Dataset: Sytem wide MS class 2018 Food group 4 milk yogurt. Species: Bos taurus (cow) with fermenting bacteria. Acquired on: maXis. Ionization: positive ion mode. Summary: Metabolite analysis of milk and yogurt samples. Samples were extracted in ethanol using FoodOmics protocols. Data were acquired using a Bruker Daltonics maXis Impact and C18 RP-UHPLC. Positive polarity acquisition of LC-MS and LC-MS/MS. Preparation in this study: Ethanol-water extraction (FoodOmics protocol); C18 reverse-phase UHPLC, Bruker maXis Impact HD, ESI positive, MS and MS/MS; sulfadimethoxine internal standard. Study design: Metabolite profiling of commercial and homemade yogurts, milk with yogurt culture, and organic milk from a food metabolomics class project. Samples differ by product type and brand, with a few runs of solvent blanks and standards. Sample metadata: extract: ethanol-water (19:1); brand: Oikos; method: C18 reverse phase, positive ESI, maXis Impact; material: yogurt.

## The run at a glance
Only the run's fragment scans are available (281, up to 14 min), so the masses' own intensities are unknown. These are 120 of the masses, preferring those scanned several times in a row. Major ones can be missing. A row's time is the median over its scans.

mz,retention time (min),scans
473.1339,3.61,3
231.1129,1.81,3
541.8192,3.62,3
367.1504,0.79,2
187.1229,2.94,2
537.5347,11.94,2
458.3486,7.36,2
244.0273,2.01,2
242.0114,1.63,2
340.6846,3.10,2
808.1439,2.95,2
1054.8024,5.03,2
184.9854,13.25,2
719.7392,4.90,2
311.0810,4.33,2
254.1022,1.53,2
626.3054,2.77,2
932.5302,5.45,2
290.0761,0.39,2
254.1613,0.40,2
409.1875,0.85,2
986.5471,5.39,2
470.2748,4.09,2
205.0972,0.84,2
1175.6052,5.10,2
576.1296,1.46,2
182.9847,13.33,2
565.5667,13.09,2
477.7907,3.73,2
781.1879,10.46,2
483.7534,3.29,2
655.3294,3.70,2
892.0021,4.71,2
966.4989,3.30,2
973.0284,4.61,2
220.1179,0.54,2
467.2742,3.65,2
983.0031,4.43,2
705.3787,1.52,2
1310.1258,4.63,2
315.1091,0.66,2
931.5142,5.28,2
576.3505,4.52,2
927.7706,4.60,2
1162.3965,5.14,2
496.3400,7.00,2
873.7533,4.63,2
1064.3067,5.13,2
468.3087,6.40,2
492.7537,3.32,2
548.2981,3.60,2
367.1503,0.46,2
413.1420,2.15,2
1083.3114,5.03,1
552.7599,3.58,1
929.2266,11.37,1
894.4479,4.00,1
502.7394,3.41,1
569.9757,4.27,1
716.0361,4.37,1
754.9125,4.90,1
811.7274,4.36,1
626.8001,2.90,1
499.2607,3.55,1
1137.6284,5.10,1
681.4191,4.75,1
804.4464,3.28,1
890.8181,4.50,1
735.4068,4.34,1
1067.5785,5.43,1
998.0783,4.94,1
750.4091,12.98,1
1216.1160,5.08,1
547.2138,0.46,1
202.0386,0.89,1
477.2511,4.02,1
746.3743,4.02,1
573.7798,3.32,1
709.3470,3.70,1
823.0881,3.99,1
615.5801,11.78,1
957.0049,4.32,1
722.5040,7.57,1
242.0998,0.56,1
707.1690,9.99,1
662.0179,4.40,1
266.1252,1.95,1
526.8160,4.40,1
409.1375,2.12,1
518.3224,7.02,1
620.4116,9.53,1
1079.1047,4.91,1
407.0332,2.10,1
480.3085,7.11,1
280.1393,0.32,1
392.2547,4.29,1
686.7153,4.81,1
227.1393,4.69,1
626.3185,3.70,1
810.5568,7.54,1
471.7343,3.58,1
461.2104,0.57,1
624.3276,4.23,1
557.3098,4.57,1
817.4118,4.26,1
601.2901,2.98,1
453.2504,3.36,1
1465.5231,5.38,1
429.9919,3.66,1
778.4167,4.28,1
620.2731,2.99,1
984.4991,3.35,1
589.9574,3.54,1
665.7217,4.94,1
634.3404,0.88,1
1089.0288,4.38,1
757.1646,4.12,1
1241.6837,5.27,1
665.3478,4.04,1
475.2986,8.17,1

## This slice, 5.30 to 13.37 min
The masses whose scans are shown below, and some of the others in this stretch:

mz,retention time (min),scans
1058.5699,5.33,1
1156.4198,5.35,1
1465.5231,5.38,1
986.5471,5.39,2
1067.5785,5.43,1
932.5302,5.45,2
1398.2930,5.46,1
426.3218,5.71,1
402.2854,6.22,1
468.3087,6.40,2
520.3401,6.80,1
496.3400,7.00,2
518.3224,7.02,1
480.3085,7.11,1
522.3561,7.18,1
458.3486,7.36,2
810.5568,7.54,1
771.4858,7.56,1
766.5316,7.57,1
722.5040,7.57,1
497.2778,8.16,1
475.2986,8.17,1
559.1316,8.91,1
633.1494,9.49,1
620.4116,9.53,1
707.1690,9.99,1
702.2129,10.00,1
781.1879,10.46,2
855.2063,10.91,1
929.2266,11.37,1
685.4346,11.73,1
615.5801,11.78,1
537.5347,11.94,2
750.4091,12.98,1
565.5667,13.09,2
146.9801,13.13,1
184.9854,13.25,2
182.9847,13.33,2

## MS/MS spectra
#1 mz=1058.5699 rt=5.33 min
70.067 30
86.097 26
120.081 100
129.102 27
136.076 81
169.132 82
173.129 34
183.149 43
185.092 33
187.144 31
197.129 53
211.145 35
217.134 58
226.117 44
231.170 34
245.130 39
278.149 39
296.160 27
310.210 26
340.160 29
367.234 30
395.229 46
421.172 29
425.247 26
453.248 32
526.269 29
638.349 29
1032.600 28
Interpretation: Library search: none. Formula: undetermined. Low-mass fragments fit 136.076 C8H10NO+, 129.102 C6H13N2O+, 120.081 C8H10N+, 86.097 C5H12N+.

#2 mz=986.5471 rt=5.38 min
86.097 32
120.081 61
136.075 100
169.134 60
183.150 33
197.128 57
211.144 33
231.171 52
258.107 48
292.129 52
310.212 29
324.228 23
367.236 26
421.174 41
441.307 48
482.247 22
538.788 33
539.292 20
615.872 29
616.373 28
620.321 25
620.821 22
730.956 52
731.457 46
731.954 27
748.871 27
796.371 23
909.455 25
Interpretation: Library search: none. Formula: undetermined. Low-mass fragments fit 169.134 C9H17N2O+, 136.075 C8H10NO+, 120.081 C8H10N+.

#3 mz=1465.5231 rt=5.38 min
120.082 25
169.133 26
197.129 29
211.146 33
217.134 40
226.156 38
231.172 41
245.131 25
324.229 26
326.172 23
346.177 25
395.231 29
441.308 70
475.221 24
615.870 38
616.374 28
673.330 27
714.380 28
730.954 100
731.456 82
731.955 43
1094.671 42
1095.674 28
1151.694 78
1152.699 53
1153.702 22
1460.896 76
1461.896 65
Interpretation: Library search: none. Formula: undetermined. Low-mass fragments fit 169.133 C9H17N2O+.

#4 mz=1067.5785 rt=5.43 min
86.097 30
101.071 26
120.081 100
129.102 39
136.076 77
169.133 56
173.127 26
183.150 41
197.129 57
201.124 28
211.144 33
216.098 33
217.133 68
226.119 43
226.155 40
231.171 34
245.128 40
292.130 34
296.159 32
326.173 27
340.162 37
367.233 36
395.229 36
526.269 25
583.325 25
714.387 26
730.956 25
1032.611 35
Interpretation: Tentatively CCC(C)C(NC(=O)C(CCC(N)=O)NC(=O)C1CCCN1C(=O)C(Cc1ccccc1)NC(=O)C(CO)NC(=O)C(CC(C)C)NC(=O)C(CO)NC(=O)C(CC(C)C)NC(=O)C(N)Cc1ccc(O)cc1)C(=O)O or a related isomer (C52H78N10O14, [M+H]+). (p = 0.52).
Peaks:
- 326.173 = C16H20N7O+
- 296.159 = C12H20N6O3+•
- 245.128 = C14H17N2O2+
- 231.171 = C11H23N2O3+
- 226.155 = C11H20N3O2+
- 226.119 = C10H16N3O3+
- 217.133 = C13H17N2O+
- 211.144 = C11H19N2O2+
- 201.124 = C9H17N2O3+
- 197.129 = C10H17N2O2+
- 183.150 = C10H19N2O+
- 169.133 = C9H17N2O+
- 136.076 = C8H10NO+
- 129.102 = C6H13N2O+
- 120.081 = C8H10N+
- 101.071 = C4H9N2O+
- 86.097 = C5H12N+

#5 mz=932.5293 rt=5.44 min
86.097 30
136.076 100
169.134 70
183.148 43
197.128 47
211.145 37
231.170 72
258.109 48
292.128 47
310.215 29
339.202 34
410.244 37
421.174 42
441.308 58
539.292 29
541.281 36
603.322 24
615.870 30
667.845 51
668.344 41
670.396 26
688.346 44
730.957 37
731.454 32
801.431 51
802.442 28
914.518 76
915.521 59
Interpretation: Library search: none. Formula: undetermined. Precursor loses H2O to 914.518. Low-mass fragments fit 169.134 C9H17N2O+, 136.076 C8H10NO+.

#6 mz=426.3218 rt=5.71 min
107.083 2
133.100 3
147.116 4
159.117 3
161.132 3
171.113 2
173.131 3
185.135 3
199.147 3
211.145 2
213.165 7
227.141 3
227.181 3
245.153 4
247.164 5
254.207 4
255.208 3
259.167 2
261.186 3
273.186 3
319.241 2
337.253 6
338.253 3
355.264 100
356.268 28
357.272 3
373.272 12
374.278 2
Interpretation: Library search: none. Formula candidates: C24H44NO5+, score 0.35.

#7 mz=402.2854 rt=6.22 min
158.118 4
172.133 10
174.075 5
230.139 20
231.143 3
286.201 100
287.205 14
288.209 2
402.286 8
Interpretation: [M+H]+ of C21H39NO6; best candidate, uncertain: butyl 3-[bis(3-butoxy-3-oxopropyl)amino]propanoate, CCCCOC(=O)CCN(CCC(=O)OCCCC)CCC(=O)OCCCC. (p = 0.54).
Peaks:
- 402.286 = precursor
- 286.201 = C15H28NO4+
- 230.139 = C11H20NO4+
- 172.133 = C9H18NO2+
Candidates for C21H39NO6 [M+H]+, with the chance of each:
- butyl 3-[bis(3-butoxy-3-oxopropyl)amino]propanoate, CCCCOC(=O)CCN(CCC(=O)OCCCC)CCC(=O)OCCCC: 0.54
- CC(C)COC(=O)CCN(CCC(=O)OCC(C)C)CCC(=O)OCC(C)C: 0.09
- not listed: 0.37

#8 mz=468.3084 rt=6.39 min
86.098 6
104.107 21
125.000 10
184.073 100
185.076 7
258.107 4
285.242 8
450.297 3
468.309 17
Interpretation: [M+H]+ of LPC 14:0, C22H46NO7P (rule-based lipid annotation). The spectrum gives chain length, not branching or attachment site.
Peaks:
- 468.309 = precursor
- 285.242 = C17H33O3+
- 184.073 = C5H15NO4P+
- 125.000 = C2H6O4P+
- 104.107 = C5H14NO+

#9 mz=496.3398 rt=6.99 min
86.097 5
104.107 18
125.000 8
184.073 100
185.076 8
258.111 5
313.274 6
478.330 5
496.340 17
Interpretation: Level 3: LPC 16:0 | C24H50NO7P | [M+H]+. Branching and the place of the chain on the backbone are not determined.
Peaks:
- 496.340 = precursor
- 478.330 = C24H49NO6P+ (loss of H2O)
- 313.274 = C19H37O3+
- 258.111 = C8H21NO6P+
- 184.073 = C5H15NO4P+
- 125.000 = C2H6O4P+
- 104.107 = C5H14NO+
- 86.097 = C5H12N+

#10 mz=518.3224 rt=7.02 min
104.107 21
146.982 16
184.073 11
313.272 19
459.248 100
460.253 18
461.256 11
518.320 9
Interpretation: Comes out with scan 9, and together they fit one molecule, C24H50NO7P, as [M+H]+ there and [M+Na]+ here. [M+Na]+ of LPC 16:0, C24H50NO7P. (p = 0.96).
Peaks:
- 518.320 = precursor
- 459.248 = C21H41NaO7P+ (loss of C3H9N)
- 146.982 = C2H5NaO4P+
- 104.107 = C5H14NO+

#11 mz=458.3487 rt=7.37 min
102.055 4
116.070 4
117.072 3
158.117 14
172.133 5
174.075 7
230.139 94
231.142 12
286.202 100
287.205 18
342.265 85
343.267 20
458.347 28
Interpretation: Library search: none. Formula candidates: C25H48NO6+, score 0.46. Low-mass fragments fit 158.117 C8H16NO2+.

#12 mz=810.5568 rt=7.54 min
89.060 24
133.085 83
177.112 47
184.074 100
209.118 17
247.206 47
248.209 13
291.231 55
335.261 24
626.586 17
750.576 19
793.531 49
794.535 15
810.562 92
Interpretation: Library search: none. Formula: undetermined. Precursor loses NH3 to 793.531. Low-mass fragments fit 89.060 C4H9O2+.

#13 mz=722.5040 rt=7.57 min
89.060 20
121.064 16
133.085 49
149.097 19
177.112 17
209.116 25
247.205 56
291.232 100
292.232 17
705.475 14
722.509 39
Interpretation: Tentatively CCCCCCCCCc1ccc(OCCOCCOCCOCCOCCOCCOCCOCCOCCOCCOCCO)cc1 or a related isomer (C37H68O12, [M+NH4]+). (p = 0.52).
Peaks:
- 722.509 = precursor
- 291.232 = C19H31O2+
- 247.205 = C17H27O+
- 177.112 = C8H17O4+
- 133.085 = C6H13O3+
- 121.064 = C8H9O+
- 89.060 = C4H9O2+
Candidates for C37H68O12 [M+NH4]+, with the chance of each:
- CCCCCCCCCc1ccc(OCCOCCOCCOCCOCCOCCOCCOCCOCCOCCOCCO)cc1: 0.27
- CCCCCCC(C)(C)c1ccc(OCCOCCOCCOCCOCCOCCOCCOCCOCCOCCOCCO)cc1: 0.14
- CCC(C)CCC(CC)c1ccc(OCCOCCOCCOCCOCCOCCOCCOCCOCCOCCOCCO)cc1: 0.03
- not listed: 0.56

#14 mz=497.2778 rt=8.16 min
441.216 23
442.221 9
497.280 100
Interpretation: C28H43NaO4P+; most likely C28H43O4P as [M+Na]+. No structure assigned. This ion alone may not settle the call. (p = 0.82).
Peaks:
- 497.280 = precursor
- 441.216 = C24H35NaO4P+ (loss of C4H8)

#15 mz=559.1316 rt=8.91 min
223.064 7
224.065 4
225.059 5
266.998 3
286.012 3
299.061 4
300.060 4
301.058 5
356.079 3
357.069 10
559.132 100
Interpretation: Likely siloxane background ion. A better scan would help confirm this. (p = 0.93)

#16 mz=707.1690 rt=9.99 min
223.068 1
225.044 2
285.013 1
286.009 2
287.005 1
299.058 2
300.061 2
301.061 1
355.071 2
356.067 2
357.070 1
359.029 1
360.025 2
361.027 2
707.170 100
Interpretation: Likely siloxane background ion. A better scan would help confirm this. (p = 0.93)

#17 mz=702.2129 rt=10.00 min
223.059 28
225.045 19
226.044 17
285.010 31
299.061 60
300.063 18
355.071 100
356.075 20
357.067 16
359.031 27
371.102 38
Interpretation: Likely siloxane background ion. (p = 0.95)

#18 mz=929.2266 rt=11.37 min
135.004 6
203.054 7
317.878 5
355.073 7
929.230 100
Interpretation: Likely siloxane background ion. A better scan would help confirm this. (p = 0.93)

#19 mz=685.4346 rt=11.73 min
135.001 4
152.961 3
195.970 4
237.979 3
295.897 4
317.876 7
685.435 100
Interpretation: The ion is C42H63NaO4P+. This ion alone may not settle the call.

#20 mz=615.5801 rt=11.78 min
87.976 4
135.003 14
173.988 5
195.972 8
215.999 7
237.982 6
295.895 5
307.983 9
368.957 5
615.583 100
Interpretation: Likely inorganic or metal-containing ion. (p = 0.80)

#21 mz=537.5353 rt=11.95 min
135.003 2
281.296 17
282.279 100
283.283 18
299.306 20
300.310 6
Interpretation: Tentatively N-[2-(hexadecanoylamino)ethyl]hexadecanamide, CCCCCCCCCCCCCCCC(=O)NCCNC(=O)CCCCCCCCCCCCCCC or a related isomer (C34H68N2O2, [M+H]+). (p = 0.68). Likely class: Fatty Acyls.
Peaks:
- 299.306 = C18H39N2O+
- 282.279 = C18H36NO+
- 281.296 = C18H37N2+

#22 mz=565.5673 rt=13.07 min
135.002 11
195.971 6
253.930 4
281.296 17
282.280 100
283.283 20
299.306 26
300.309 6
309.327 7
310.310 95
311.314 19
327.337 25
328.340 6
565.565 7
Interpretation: C36H73N2O2+; most likely C36H72N2O2 as [M+H]+. No structure assigned. (p = 0.99). Likely class: Fatty Acyls.
Peaks:
- 565.565 = precursor
- 327.337 = C20H43N2O+
- 310.310 = C20H40NO+
- 309.327 = C20H41N2+
- 299.306 = C18H39N2O+
- 281.296 = C18H37N2+
Candidates for C36H72N2O2 [M+H]+, with the chance of each:
- N-[2-(hexadecanoylamino)ethyl]octadecanamide, CCCCCCCCCCCCCCCCCC(=O)NCCNC(=O)CCCCCCCCCCCCCCC: 0.59
- not listed: 0.41

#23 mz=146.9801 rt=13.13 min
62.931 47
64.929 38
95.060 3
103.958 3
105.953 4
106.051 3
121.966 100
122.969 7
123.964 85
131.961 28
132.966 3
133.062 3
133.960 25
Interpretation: Likely inorganic or metal-containing ion. (p = 0.80)

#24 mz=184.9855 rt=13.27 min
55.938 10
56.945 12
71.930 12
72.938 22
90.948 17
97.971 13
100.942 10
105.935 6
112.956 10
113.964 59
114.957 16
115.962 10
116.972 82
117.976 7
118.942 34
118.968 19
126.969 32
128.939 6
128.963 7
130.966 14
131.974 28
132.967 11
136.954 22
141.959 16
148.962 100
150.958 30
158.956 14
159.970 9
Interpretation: Likely inorganic or metal-containing ion. (p = 0.80)

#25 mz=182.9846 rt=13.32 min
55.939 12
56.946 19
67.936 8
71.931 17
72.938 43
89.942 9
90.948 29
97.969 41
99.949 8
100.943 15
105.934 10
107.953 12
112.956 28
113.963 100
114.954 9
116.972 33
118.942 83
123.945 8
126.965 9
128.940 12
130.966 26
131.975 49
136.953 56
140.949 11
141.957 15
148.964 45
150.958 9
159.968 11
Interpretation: Likely inorganic or metal-containing ion. (p = 0.80)

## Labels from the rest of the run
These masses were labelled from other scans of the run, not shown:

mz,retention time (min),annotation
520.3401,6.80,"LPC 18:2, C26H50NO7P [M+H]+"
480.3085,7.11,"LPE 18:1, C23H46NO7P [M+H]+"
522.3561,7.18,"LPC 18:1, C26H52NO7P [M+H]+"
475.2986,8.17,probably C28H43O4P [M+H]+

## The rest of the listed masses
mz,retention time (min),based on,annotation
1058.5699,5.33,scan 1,unknown
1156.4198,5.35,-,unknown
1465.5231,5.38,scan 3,unknown
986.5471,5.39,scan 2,unknown
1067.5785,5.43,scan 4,"tentatively CCC(C)C(NC(=O)C(CCC(N)=O)NC(=O)C1CCCN1C(=O)C(Cc1ccccc1)NC(=O)C(CO)NC(=O)C(CC(C)C)NC(=O)C(CO)NC(=O)C(CC(C)C)NC(=O)C(N)Cc1ccc(O)cc1)C(=O)O or an isomer, C52H78N10O14 [M+H]+"
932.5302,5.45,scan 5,unknown
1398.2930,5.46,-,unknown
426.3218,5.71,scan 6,unknown
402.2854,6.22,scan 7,"tentatively butyl 3-[bis(3-butoxy-3-oxopropyl)amino]propanoate, C21H39NO6 [M+H]+, usually a lab contaminant"
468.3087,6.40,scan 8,"LPC 14:0, C22H46NO7P [M+H]+"
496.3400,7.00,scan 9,"LPC 16:0, C24H50NO7P [M+H]+"
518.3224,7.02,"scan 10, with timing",probably [M+Na]+ of the molecule that gives 496.3400 (LPC 16:0)
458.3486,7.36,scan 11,unknown
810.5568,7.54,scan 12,unknown
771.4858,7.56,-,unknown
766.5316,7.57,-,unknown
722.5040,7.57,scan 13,"tentatively CCCCCCCCCc1ccc(OCCOCCOCCOCCOCCOCCOCCOCCOCCOCCOCCO)cc1 or an isomer, C37H68O12 [M+NH4]+, usually a lab contaminant"
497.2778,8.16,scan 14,probably C28H43O4P [M+Na]+
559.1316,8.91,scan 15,probably a siloxane background ion
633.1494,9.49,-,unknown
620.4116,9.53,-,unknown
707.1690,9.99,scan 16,probably a siloxane background ion
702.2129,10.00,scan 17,probably a siloxane background ion
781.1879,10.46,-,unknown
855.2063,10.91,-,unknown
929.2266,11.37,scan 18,probably a siloxane background ion
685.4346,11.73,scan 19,probably C42H63NaO4P+
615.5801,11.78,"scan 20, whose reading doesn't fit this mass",unknown
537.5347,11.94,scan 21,"tentatively N-[2-(hexadecanoylamino)ethyl]hexadecanamide or an isomer, C34H68N2O2 [M+H]+, usually a lab contaminant"
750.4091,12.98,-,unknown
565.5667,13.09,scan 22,probably C36H72N2O2 [M+H]+
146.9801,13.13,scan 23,probably an inorganic or metal-containing ion
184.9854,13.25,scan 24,probably an inorganic or metal-containing ion
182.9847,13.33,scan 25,probably an inorganic or metal-containing ion

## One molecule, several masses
- At 7.00 min, 2 masses probably come from one molecule, LPC 16:0 (C24H50NO7P): 496.3400 [M+H]+ and 518.3224 [M+Na]+.